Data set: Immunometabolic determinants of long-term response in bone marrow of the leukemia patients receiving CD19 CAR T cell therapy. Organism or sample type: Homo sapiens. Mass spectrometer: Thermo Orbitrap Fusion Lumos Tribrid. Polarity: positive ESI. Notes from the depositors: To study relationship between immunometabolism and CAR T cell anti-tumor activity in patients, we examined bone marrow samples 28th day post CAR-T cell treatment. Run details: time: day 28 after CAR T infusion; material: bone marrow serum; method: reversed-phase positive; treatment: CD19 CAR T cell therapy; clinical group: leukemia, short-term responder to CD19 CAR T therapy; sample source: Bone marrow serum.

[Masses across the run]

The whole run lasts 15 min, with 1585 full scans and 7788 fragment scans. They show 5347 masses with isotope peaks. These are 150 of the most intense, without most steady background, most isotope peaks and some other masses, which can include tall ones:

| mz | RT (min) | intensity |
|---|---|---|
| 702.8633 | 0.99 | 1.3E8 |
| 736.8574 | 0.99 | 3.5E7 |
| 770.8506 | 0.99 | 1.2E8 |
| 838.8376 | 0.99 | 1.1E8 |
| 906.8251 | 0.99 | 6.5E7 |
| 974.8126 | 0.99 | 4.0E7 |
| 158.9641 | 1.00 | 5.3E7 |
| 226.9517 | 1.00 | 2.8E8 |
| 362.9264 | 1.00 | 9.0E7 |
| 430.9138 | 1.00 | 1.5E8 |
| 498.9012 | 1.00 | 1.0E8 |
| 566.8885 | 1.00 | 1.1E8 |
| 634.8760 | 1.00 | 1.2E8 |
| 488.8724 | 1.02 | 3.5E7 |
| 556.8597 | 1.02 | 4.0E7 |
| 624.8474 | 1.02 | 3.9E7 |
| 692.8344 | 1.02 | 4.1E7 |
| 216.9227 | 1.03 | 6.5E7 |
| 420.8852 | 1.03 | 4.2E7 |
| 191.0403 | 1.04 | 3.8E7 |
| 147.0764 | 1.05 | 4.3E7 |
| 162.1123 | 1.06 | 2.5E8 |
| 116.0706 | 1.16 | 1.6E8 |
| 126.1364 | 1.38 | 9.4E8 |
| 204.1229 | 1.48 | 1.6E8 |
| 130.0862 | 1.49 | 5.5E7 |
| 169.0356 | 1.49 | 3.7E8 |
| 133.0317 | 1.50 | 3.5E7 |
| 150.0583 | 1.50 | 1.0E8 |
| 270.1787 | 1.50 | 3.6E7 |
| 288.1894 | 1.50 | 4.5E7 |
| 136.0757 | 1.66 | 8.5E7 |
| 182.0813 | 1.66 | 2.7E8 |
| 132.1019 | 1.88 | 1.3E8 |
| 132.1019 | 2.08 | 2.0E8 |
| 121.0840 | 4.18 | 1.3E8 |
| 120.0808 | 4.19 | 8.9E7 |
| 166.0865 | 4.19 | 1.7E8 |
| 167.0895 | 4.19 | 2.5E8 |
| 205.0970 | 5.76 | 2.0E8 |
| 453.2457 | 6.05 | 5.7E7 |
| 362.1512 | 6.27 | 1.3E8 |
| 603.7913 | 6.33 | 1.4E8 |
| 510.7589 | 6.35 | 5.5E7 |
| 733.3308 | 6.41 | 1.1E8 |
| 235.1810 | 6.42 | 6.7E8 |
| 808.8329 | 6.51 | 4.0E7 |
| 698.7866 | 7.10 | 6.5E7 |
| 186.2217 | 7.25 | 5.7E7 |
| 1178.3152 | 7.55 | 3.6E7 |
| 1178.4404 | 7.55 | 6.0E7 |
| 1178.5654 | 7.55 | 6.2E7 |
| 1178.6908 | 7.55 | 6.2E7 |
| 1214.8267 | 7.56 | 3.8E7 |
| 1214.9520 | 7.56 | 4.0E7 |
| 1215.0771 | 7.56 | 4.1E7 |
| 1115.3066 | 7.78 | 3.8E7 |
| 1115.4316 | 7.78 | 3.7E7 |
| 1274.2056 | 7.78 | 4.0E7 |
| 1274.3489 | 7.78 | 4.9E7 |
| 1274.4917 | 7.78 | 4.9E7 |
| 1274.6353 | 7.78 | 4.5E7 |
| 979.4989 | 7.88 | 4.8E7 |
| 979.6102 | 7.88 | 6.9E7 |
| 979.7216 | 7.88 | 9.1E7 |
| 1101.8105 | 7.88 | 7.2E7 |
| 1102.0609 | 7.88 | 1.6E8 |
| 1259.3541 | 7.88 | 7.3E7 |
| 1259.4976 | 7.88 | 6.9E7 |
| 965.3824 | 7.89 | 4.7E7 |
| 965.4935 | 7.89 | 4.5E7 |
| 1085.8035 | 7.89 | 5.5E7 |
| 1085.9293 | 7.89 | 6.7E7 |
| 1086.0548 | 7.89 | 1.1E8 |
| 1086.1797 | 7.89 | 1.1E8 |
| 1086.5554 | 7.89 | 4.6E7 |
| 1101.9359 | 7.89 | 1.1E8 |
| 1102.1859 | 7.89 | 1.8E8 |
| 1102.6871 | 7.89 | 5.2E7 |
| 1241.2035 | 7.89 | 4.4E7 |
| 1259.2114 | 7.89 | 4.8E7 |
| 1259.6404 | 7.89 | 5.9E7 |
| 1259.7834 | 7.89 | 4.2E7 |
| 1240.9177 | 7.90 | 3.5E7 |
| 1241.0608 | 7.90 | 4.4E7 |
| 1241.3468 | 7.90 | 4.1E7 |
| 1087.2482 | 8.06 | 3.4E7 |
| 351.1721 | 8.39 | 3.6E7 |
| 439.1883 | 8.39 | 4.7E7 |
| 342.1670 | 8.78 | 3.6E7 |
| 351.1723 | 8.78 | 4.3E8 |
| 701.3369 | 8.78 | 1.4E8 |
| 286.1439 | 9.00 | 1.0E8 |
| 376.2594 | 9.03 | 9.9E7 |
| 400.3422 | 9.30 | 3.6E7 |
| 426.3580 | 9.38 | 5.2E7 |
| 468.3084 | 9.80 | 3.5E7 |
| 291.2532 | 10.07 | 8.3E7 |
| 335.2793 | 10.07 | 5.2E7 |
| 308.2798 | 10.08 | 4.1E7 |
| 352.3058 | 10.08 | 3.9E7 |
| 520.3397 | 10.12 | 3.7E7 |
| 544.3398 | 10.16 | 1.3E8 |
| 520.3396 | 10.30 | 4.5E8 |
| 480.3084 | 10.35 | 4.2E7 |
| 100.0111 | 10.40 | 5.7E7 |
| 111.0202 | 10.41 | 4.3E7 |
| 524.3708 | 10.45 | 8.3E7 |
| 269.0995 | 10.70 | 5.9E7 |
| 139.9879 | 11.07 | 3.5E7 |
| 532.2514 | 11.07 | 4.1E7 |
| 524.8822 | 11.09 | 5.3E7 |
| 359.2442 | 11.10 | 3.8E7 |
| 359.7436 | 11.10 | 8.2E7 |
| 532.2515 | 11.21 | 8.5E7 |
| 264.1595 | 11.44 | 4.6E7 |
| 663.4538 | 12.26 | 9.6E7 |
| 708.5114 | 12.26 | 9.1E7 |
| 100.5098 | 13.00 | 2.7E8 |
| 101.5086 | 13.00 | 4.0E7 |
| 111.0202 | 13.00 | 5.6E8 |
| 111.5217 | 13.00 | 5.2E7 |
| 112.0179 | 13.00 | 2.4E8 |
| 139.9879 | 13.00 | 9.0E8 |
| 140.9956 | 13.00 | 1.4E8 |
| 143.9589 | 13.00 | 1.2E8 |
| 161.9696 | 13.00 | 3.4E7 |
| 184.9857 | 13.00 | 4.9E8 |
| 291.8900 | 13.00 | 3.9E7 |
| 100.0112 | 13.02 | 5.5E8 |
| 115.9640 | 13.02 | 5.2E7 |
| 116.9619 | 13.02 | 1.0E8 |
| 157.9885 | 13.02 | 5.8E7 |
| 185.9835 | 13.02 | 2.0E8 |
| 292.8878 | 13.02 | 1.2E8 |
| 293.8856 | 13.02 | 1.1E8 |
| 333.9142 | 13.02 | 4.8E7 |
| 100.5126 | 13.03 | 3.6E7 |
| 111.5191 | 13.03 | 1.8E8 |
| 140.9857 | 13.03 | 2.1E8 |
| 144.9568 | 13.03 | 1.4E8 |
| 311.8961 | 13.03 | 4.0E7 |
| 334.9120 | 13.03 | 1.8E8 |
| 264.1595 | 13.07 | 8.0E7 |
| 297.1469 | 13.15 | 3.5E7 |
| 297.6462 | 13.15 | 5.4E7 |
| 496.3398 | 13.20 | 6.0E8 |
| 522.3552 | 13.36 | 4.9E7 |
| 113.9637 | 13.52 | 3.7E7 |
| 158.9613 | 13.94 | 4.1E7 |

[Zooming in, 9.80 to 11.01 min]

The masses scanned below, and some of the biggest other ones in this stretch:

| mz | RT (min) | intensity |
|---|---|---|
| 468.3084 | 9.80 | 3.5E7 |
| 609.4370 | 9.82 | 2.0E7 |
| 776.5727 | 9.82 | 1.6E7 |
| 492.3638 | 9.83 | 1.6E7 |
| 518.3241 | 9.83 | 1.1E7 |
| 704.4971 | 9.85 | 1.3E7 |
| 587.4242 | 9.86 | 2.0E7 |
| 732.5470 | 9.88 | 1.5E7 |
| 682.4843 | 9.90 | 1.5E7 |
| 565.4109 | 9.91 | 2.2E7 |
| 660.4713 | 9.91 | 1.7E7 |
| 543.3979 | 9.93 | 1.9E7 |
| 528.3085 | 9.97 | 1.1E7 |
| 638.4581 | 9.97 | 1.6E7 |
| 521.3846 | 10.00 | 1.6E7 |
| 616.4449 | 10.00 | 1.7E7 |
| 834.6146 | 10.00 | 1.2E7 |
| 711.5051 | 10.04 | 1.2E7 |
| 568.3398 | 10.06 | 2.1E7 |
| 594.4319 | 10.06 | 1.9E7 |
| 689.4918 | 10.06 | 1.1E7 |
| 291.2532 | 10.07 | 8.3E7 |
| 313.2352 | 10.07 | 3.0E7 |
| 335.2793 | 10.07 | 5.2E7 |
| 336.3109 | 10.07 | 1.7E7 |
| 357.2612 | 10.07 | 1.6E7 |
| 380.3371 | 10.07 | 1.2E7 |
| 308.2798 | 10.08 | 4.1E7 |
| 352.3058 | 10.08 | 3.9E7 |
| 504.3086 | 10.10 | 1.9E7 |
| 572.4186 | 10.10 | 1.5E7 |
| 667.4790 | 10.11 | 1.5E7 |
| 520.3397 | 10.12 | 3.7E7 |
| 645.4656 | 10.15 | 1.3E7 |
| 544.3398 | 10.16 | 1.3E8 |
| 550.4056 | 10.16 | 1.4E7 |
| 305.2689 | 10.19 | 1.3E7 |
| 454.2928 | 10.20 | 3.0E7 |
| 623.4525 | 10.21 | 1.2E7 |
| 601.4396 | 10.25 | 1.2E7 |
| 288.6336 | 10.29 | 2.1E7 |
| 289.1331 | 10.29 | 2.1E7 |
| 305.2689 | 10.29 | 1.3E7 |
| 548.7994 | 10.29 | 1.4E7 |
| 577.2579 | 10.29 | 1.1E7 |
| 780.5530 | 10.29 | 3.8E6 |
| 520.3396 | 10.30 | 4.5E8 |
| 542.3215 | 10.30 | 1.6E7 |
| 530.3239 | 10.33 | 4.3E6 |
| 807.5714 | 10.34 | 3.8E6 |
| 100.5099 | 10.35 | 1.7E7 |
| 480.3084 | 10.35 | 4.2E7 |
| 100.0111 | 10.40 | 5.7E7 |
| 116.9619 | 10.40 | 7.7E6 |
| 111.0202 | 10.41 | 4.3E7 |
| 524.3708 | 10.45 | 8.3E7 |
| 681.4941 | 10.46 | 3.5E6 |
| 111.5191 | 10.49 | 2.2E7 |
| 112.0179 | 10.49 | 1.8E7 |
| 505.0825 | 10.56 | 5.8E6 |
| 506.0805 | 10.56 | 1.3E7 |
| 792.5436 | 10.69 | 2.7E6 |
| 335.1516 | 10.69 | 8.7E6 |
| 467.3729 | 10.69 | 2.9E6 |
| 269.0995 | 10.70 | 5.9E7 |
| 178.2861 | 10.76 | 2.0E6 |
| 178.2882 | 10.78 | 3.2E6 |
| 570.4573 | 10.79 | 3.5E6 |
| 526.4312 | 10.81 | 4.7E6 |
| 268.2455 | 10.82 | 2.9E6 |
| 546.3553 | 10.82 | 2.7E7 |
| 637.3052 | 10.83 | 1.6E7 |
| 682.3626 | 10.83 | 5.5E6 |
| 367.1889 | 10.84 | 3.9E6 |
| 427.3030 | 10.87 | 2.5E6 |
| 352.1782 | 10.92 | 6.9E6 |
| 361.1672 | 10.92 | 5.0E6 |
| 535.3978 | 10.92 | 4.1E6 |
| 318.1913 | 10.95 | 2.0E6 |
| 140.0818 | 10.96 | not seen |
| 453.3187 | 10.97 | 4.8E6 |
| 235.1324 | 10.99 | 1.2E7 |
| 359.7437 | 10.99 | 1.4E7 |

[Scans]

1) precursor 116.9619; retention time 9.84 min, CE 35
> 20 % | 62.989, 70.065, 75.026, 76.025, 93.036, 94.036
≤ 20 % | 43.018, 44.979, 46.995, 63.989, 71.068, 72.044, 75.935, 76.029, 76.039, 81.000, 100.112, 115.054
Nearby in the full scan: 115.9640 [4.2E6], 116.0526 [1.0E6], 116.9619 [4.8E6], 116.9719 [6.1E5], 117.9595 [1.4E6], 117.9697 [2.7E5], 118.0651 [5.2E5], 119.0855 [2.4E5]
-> No confident formula. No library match.

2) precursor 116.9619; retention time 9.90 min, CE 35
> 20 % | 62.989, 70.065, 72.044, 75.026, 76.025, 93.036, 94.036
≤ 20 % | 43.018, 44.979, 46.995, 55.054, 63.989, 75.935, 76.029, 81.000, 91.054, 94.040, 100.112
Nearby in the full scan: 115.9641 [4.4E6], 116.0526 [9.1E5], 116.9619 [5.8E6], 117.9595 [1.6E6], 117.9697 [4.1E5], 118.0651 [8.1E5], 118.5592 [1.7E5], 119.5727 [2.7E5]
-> No confident formula. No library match.

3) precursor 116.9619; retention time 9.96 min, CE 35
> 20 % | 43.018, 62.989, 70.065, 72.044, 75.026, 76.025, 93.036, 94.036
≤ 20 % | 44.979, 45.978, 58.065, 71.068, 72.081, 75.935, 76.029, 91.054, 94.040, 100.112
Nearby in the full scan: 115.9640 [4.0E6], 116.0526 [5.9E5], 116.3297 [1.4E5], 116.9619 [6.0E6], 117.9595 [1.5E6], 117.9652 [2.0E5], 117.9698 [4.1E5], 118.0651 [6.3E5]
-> No confident formula. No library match.

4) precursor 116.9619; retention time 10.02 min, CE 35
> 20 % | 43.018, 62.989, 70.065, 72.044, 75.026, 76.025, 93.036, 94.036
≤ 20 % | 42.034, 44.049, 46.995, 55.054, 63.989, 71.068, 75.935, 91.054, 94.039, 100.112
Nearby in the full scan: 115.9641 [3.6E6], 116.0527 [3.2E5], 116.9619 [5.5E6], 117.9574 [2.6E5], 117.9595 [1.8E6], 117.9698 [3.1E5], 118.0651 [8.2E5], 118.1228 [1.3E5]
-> No confident formula. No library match.

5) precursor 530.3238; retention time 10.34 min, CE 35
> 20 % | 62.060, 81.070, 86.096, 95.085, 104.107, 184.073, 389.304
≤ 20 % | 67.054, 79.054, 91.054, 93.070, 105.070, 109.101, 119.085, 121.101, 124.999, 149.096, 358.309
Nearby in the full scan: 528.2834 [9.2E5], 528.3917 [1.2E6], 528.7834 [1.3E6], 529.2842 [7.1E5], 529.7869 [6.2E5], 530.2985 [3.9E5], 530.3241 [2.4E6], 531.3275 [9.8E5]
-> The ion is C27H49NO7P+. Likely class: Glycerophospholipids. This scan alone may not settle the call.
Fragment ions: 389.304 C25H41O3+ | 358.309 C24H40NO+ | 184.073 C5H15NO4P+ | 149.096 C10H13O+ | 124.999 C2H6O4P+ | 121.101 C9H13+ | 119.085 C9H11+ | 109.101 C8H13+ | 105.070 C8H9+ | 104.107 C5H14NO+ | 95.085 C7H11+ | 93.070 C7H9+ | 91.054 C7H7+ | 86.096 C5H12N+ | 81.070 C6H9+ | 79.054 C6H7+ | 67.054 C5H7+ | 62.060 C2H8NO+

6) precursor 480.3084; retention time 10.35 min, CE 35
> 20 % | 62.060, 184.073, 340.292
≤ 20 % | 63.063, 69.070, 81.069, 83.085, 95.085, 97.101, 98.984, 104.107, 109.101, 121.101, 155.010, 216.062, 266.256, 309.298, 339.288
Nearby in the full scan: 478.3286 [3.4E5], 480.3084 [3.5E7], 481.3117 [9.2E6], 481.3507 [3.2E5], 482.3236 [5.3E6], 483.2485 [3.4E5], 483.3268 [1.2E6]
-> The ion is C23H47NO7P+.

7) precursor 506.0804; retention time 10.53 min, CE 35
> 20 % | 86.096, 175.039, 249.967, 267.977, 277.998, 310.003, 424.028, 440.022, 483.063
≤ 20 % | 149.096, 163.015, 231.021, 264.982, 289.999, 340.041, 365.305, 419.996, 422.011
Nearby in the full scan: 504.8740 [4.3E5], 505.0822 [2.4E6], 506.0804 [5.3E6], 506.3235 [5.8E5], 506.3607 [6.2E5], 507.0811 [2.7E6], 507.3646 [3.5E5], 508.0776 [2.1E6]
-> Low-mass fragments fit 149.096 C10H13O+, 86.096 C5H12N+. No confident formula. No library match.

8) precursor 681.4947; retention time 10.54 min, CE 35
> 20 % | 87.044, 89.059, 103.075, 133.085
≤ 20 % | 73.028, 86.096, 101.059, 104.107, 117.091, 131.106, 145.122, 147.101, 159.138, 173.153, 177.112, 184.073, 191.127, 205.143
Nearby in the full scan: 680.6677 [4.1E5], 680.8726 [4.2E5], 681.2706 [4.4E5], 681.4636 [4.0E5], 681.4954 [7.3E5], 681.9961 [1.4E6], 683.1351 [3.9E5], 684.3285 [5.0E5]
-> Low-mass fragments fit 173.153 C10H21O2+, 159.138 C9H19O2+, 147.101 C7H15O3+, 145.122 C8H17O2+, 133.085 C6H13O3+, 131.106 C7H15O2+, 117.091 C6H13O2+, 104.107 C5H14NO+, 103.075 C5H11O2+, 101.059 C5H9O2+, 89.059 C4H9O2+, 87.044 C4H7O2+, 86.096 C5H12N+, 73.028 C3H5O2+. No confident formula. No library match. The spectrum may be mixed.

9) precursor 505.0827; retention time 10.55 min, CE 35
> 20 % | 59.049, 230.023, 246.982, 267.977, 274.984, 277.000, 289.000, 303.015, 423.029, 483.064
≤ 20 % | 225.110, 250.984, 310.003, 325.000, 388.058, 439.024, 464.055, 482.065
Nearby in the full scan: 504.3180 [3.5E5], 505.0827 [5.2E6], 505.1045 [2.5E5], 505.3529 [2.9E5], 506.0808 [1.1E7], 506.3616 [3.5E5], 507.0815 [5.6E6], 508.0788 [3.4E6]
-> Low-mass fragments fit 59.049 C3H7O+. No confident formula. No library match.

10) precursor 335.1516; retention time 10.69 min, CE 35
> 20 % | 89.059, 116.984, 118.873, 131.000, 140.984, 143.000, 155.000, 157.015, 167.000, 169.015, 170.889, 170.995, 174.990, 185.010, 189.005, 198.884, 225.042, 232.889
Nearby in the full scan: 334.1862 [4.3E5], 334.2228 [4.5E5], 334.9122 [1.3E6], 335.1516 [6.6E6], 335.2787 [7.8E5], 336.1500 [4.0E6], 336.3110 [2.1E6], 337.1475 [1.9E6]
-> Probably not a sample metabolite as such: nickel adduct ion, NiC18H29O2+.

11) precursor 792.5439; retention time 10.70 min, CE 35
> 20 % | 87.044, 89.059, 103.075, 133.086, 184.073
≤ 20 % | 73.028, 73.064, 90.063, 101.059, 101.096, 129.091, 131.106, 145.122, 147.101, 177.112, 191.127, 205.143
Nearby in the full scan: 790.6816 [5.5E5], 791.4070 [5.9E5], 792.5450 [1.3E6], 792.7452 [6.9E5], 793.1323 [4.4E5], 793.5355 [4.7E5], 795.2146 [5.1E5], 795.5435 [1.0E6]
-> Low-mass fragments fit 147.101 C7H15O3+, 133.086 C6H13O3+, 129.091 C7H13O2+, 103.075 C5H11O2+, 101.059 C5H9O2+, 89.059 C4H9O2+, 87.044 C4H7O2+, 73.028 C3H5O2+. No confident formula. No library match.

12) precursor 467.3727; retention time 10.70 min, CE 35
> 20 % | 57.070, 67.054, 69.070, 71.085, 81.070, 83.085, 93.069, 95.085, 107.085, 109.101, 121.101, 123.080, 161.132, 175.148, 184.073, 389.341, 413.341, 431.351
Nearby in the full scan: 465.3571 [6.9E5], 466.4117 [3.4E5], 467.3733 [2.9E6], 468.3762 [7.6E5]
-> Losses from the precursor: 2 H2O to 431.351, 3 H2O to 413.341. Low-mass fragments fit 161.132 C12H17+, 123.080 C8H11O+, 121.101 C9H13+, 109.101 C8H13+, 107.085 C8H11+, 95.085 C7H11+, 93.069 C7H9+, 83.085 C6H11+, 81.070 C6H9+, 71.085 C5H11+, 69.070 C5H9+, 67.054 C5H7+, 57.070 C4H9+. No confident formula. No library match.

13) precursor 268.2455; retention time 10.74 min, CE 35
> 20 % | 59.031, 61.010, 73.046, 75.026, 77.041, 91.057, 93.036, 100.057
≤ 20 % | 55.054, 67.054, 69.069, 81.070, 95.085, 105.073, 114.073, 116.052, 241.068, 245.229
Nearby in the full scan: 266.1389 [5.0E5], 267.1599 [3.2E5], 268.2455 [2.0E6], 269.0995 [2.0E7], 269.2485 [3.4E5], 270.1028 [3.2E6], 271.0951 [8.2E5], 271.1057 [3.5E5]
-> Low-mass fragments fit 67.054 C5H7+, 55.054 C4H7+. No confident formula. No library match.

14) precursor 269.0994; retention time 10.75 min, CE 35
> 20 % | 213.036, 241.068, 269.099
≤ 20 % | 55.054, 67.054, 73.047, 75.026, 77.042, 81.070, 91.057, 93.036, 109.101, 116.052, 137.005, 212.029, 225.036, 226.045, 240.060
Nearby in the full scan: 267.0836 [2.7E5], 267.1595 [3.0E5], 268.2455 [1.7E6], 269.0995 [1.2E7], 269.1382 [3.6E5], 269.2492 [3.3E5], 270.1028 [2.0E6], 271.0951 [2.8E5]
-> [M+H]+ of C17H16OS, probably 2,4-Diethyl-thioxanthen-9-one, CCc1cc(CC)c2sc3ccccc3c(=O)c2c1. Likely class: Benzothiophenes.
Ranked candidates for C17H16OS [M+H]+: 2,4-Diethyl-thioxanthen-9-one, CCc1cc(CC)c2sc3ccccc3c(=O)c2c1 74% | other 26%
Fragment ions: 269.099 precursor | 241.068 C15H13OS+ (loss of C2H4) | 240.060 C15H12OS+• | 225.036 C14H9OS+ (loss of C3H8) | 213.036 C13H9OS+ (loss of C4H8) | 137.005 C7H5OS+ | 93.036 C3H9OS+ | 81.070 C6H9+ | 77.042 C3H9S+ | 75.026 C3H7S+ | 67.054 C5H7+ | 55.054 C4H7+

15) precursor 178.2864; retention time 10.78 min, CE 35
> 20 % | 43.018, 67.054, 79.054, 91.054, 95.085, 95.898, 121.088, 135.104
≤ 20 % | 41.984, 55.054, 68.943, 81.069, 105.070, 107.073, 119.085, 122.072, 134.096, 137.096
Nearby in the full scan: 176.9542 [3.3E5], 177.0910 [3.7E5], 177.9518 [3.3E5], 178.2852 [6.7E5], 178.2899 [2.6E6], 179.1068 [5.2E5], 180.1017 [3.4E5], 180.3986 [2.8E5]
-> No confident formula. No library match. The spectrum may be mixed.

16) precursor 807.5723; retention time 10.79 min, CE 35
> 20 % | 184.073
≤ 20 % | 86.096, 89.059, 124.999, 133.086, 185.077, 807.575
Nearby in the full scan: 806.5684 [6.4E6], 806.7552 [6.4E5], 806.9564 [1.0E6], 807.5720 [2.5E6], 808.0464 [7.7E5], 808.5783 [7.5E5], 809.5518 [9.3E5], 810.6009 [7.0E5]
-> [M+H]+ of PC 38:6, C46H80NO8P. What was isolated is the M+1 isotope of that ion.

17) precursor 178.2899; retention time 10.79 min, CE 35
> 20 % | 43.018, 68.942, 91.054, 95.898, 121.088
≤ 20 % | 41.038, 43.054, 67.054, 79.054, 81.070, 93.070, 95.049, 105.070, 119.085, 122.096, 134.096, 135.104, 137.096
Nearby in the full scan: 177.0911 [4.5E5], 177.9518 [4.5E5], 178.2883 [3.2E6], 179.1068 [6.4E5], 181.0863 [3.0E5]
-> No confident formula. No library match.

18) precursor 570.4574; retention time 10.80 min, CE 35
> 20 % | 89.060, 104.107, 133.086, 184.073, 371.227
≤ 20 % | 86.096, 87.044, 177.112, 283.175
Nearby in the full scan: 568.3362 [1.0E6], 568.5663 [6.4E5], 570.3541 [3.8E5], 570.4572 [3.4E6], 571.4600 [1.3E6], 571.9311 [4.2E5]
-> Low-mass fragments fit 133.086 C6H13O3+, 104.107 C5H14NO+, 89.060 C4H9O2+, 87.044 C4H7O2+, 86.096 C5H12N+. No confident formula. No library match.

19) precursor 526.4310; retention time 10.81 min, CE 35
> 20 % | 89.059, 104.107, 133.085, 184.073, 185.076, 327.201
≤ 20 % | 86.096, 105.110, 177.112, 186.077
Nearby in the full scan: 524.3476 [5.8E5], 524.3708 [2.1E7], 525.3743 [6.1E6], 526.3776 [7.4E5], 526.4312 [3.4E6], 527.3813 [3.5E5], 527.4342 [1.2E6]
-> Low-mass fragments fit 133.085 C6H13O3+, 104.107 C5H14NO+, 89.059 C4H9O2+, 86.096 C5H12N+. No confident formula. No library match.

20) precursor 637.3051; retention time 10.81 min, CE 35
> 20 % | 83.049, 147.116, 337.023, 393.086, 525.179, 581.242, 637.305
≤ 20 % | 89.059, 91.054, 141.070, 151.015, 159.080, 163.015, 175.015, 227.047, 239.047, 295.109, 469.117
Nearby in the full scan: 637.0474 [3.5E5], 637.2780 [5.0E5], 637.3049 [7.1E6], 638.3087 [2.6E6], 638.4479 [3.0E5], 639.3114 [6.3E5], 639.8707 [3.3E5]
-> Ion C33H51O8P2+, likely [M+H]+ of C33H50O8P2; structure open.
Ranked candidates for C33H50O8P2 [M+H]+: CC(C)(C)c1ccc(OP2(=O)OCC3(CO2)COP(=O)(Oc2ccc(C(C)(C)C)cc2C(C)(C)C)OC3)c(C(C)(C)C)c1 42% | other 58%
Fragment ions: 637.305 precursor | 581.242 C29H43O8P2+ (loss of C4H8) | 525.179 C25H35O8P2+ | 469.117 C21H27O8P2+ | 393.086 C15H23O8P2+ | 337.023 C11H15O8P2+ | 295.109 C15H20O4P+ | 239.047 C11H12O4P+ | 227.047 C10H12O4P+ | 175.015 C6H8O4P+ | 163.015 C5H8O4P+ | 159.080 C11H11O+ | 151.015 C4H8O4P+ | 147.116 C11H15+ | 141.070 C11H9+ | 91.054 C7H7+ | 83.049 C5H7O+

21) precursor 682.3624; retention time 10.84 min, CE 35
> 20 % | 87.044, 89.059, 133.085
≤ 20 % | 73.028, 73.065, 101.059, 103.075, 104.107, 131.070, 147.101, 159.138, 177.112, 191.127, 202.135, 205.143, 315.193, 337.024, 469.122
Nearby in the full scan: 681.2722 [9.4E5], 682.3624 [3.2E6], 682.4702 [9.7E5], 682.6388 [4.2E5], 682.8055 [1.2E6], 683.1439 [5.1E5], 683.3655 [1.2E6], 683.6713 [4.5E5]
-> Low-mass fragments fit 159.138 C9H19O2+, 147.101 C7H15O3+, 133.085 C6H13O3+, 131.070 C6H11O3+, 104.107 C5H14NO+, 103.075 C5H11O2+, 101.059 C5H9O2+, 89.059 C4H9O2+, 87.044 C4H7O2+, 73.065 C4H9O+, 73.028 C3H5O2+. Tentative formulas, best first: C29H57NNaO15+, score 0.20. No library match.

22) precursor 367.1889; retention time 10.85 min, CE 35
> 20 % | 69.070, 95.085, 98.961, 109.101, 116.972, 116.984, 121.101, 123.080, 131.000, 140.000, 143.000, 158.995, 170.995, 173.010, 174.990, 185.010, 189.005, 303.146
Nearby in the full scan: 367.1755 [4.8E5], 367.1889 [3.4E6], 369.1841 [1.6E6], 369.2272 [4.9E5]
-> Low-mass fragments fit 123.080 C8H11O+, 121.101 C9H13+, 109.101 C8H13+, 95.085 C7H11+, 69.070 C5H9+. No confident formula. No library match.

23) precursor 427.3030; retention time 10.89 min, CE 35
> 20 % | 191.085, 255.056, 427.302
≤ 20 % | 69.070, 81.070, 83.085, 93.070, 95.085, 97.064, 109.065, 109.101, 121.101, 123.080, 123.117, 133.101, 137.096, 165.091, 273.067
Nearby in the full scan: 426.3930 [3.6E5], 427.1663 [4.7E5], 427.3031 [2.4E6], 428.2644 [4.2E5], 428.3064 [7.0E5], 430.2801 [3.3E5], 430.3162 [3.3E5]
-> Low-mass fragments fit 137.096 C9H13O+, 133.101 C10H13+, 123.117 C9H15+, 123.080 C8H11O+, 121.101 C9H13+, 109.101 C8H13+, 109.065 C7H9O+, 97.064 C6H9O+, 95.085 C7H11+, 93.070 C7H9+, 83.085 C6H11+, 81.070 C6H9+, 69.070 C5H9+. No confident formula. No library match.

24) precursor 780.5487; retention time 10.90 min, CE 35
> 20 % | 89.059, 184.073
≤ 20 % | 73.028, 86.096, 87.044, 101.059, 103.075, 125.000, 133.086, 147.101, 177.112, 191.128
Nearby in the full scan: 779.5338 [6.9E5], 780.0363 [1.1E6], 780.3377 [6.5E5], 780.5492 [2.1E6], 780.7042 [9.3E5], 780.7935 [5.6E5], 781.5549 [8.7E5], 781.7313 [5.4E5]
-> Tentative composition C42H80NNaO8P+. Another ion of the same compound would help confirm this. The spectrum may be mixed.
Fragment ions: 191.128 C9H19O4+ | 147.101 C7H15O3+ | 103.075 C5H11O2+ | 101.059 C5H9O2+ | 87.044 C4H7O2+ | 86.096 C5H12N+ | 73.028 C3H5O2+

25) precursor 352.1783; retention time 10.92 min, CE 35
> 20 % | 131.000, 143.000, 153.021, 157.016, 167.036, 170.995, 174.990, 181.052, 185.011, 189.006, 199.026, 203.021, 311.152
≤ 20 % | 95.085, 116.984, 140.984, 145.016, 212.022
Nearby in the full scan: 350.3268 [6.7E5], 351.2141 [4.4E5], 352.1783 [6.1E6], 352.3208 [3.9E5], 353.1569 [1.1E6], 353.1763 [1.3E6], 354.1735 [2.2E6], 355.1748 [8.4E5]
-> Reads as metal adduct ion. This scan alone may not settle the call.

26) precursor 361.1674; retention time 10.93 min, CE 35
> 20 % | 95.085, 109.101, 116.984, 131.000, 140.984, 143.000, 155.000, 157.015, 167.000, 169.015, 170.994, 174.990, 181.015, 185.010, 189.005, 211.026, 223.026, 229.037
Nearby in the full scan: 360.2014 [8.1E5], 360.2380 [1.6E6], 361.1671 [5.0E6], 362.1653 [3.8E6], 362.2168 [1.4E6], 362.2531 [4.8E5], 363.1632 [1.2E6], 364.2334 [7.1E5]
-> Low-mass fragments fit 109.101 C8H13+, 95.085 C7H11+. No confident formula. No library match.

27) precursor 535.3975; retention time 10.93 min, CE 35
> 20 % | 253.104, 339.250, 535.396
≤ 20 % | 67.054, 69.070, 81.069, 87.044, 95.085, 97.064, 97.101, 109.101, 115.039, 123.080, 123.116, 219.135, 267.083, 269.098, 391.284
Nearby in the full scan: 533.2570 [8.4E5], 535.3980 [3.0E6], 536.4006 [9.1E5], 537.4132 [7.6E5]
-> Low-mass fragments fit 123.116 C9H15+, 123.080 C8H11O+, 115.039 C5H7O3+, 109.101 C8H13+, 97.101 C7H13+, 97.064 C6H9O+, 95.085 C7H11+, 87.044 C4H7O2+, 81.069 C6H9+, 69.070 C5H9+, 67.054 C5H7+. No confident formula. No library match.

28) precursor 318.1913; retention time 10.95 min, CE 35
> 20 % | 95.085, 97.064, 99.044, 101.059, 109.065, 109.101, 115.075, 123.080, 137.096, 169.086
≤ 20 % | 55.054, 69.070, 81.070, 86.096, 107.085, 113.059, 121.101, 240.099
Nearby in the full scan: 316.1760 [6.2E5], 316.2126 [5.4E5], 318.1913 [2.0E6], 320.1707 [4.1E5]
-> Ion C15H28NO6+, likely [M+NH4]+ of C15H24O6; structure open.
Ranked candidates for C15H24O6 [M+NH4]+: CC=COC1C(C2COC(C)(C)O2)OC2OC(C)(C)OC21 11% | other 89%
Fragment ions: 240.099 C12H16O5+• | 169.086 C9H13O3+ | 137.096 C9H13O+ | 123.080 C8H11O+ | 121.101 C9H13+ | 115.075 C6H11O2+ | 113.059 C6H9O2+ | 109.101 C8H13+ | 109.065 C7H9O+ | 107.085 C8H11+ | 101.059 C5H9O2+ | 99.044 C5H7O2+ | 97.064 C6H9O+ | 95.085 C7H11+ | 81.070 C6H9+ | 69.070 C5H9+ | 55.054 C4H7+

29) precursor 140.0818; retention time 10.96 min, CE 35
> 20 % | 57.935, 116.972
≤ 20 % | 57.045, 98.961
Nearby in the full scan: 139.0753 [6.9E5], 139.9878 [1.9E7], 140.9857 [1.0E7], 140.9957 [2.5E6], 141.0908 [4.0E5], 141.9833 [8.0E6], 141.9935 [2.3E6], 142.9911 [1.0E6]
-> Ion C6H10N3O+, likely [M+H]+ of C6H9N3O; structure open. Some main peaks are unassigned, so the spectrum may be mixed.

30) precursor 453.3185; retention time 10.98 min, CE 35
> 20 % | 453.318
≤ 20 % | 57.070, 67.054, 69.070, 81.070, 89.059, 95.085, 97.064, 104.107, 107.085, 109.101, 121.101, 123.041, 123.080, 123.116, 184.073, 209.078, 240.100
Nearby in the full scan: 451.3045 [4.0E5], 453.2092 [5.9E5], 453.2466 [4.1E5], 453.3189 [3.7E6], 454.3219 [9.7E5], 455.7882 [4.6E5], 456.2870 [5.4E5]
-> Low-mass fragments fit 123.116 C9H15+, 123.080 C8H11O+, 121.101 C9H13+, 109.101 C8H13+, 107.085 C8H11+, 104.107 C5H14NO+, 97.064 C6H9O+, 95.085 C7H11+, 89.059 C4H9O2+, 81.070 C6H9+, 69.070 C5H9+, 67.054 C5H7+, 57.070 C4H9+. No confident formula. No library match.

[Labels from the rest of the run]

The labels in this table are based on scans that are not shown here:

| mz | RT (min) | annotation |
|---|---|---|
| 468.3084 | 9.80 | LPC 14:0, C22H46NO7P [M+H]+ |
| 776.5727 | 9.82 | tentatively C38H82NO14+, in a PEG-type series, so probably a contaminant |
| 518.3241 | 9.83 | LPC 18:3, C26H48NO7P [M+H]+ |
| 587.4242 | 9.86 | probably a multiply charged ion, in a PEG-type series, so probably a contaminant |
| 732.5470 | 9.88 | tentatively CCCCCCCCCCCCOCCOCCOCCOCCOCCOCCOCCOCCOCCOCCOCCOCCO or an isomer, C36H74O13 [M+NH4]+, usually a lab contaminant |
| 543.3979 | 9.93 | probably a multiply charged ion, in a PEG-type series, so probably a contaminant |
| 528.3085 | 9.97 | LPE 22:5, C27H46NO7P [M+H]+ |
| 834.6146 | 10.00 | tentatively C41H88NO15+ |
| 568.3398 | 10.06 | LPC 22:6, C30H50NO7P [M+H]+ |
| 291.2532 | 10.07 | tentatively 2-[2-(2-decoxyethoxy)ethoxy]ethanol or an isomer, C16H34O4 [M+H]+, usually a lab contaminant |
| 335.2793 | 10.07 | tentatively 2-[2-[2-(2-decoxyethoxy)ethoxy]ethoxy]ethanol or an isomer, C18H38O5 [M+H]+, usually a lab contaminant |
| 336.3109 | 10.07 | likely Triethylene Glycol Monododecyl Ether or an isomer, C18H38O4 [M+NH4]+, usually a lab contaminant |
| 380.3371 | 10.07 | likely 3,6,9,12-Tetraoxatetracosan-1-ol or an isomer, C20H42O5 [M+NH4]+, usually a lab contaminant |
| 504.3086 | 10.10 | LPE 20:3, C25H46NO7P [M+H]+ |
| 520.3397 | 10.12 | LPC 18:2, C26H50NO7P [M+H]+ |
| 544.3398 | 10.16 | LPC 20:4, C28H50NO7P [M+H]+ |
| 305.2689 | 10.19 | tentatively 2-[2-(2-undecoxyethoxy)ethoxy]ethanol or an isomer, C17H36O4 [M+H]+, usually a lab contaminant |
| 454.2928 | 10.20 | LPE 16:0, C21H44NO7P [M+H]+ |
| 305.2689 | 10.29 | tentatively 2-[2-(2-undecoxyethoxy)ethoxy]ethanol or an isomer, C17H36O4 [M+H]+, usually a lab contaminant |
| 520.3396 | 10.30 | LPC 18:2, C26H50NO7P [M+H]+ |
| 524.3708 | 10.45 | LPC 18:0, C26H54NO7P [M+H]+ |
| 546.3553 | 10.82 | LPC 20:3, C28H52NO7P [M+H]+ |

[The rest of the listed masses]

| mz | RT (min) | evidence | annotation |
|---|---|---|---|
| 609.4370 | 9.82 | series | probably a PEG-type polymer or detergent, in a series with steps of C2H4O |
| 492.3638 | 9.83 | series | probably a PEG-type polymer or detergent, in a series with steps of C2H4O |
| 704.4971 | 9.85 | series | probably a PEG-type polymer or detergent, in a series with steps of C2H4O |
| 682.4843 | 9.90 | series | probably a PEG-type polymer or detergent, in a series with steps of C2H4O |
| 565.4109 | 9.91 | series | probably a PEG-type polymer or detergent, in a series with steps of C2H4O |
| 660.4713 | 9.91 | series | probably a PEG-type polymer or detergent, in a series with steps of C2H4O |
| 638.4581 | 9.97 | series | probably a PEG-type polymer or detergent, in a series with steps of C2H4O |
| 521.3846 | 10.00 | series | probably a PEG-type polymer or detergent, in a series with steps of C2H4O |
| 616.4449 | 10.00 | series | probably a PEG-type polymer or detergent, in a series with steps of C2H4O |
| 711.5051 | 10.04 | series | probably a PEG-type polymer or detergent, in a series with steps of C2H4O |
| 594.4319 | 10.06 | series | probably a PEG-type polymer or detergent, in a series with steps of C2H4O |
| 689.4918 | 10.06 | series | probably a PEG-type polymer or detergent, in a series with steps of C2H4O |
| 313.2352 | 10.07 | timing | probably [M+Na]+ of the molecule that gives 291.2532 (tentatively 2-[2-(2-decoxyethoxy)ethoxy]ethanol or an isomer), usually a lab contaminant |
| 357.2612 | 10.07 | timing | probably [M+Na]+ of the molecule that gives 335.2793 (C18H38O5), usually a lab contaminant |
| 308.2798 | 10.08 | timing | probably [M+NH4]+ of the molecule that gives 291.2532 (tentatively 2-[2-(2-decoxyethoxy)ethoxy]ethanol or an isomer), usually a lab contaminant |
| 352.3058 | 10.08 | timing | probably [M+NH4]+ of the molecule that gives 335.2793 (C18H38O5), usually a lab contaminant |
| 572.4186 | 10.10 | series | probably a PEG-type polymer or detergent, in a series with steps of C2H4O |
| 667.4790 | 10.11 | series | probably a PEG-type polymer or detergent, in a series with steps of C2H4O |
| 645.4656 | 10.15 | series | probably a PEG-type polymer or detergent, in a series with steps of C2H4O |
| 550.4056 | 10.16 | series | probably a PEG-type polymer or detergent, in a series with steps of C2H4O |
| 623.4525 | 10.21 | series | probably a PEG-type polymer or detergent, in a series with steps of C2H4O |
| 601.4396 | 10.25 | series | probably a PEG-type polymer or detergent, in a series with steps of C2H4O |
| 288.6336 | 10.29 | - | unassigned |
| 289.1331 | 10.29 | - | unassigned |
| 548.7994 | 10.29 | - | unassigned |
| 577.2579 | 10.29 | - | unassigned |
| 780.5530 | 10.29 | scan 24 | tentatively C42H80NNaO8P+ (the spectrum may be mixed) |
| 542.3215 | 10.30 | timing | probably [M+Na]+ of the molecule that gives 520.3396 (LPC 18:2) |
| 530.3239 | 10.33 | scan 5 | probably C27H49NO7P+ |
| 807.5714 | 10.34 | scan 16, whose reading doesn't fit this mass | unassigned |
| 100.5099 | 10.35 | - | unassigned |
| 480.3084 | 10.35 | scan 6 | probably C23H47NO7P+ |
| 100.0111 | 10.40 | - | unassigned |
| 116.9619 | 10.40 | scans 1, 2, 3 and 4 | unassigned |
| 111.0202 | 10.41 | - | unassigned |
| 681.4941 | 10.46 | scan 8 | unassigned |
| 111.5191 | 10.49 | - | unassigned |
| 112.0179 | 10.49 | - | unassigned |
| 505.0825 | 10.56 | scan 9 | unassigned |
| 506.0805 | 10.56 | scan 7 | unassigned |
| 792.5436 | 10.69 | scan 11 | unassigned |
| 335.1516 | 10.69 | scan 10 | probably a nickel adduct ion |
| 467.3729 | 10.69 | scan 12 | unassigned |
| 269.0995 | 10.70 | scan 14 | likely 2,4-Diethyl-thioxanthen-9-one, C17H16OS [M+H]+, usually a lab contaminant |
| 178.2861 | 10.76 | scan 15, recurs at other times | unassigned (perhaps background, or a peak's tail) |
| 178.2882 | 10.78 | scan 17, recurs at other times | unassigned (perhaps background, or a peak's tail) |
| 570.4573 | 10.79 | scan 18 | unassigned |
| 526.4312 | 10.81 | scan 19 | unassigned |
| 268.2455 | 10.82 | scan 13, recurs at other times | unassigned (perhaps background, or a peak's tail) |
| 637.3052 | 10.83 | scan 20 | probably C33H50O8P2 [M+H]+ |
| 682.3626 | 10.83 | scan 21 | unassigned |
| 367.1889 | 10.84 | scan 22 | unassigned |
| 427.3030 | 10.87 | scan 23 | unassigned |
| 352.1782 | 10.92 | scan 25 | probably a metal adduct ion |
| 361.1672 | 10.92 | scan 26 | unassigned |
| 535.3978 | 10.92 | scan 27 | unassigned |
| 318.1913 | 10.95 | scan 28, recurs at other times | probably C15H24O6 [M+NH4]+ (perhaps background, or a peak's tail) |
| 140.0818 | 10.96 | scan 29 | probably C6H9N3O [M+H]+ (the spectrum may be mixed) (not in the survey scan, so doubtful) |
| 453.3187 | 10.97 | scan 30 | unassigned |
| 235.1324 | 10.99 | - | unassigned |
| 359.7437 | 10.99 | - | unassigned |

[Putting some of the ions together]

- At 10.07 min, 3 masses probably come from one molecule, tentatively 2-[2-(2-decoxyethoxy)ethoxy]ethanol or an isomer (C16H34O4), usually a lab contaminant: 291.2532 [M+H]+, 313.2352 [M+Na]+ and 308.2798 [M+NH4]+.
- At 10.07 min, 3 masses probably come from one molecule, tentatively 2-[2-[2-(2-decoxyethoxy)ethoxy]ethoxy]ethanol or an isomer (C18H38O5), usually a lab contaminant: 335.2793 [M+H]+, 357.2612 [M+Na]+ and 352.3058 [M+NH4]+.
- At 10.30 min, 2 masses probably come from one molecule, LPC 18:2 (C26H50NO7P): 520.3396 [M+H]+ and 542.3215 [M+Na]+.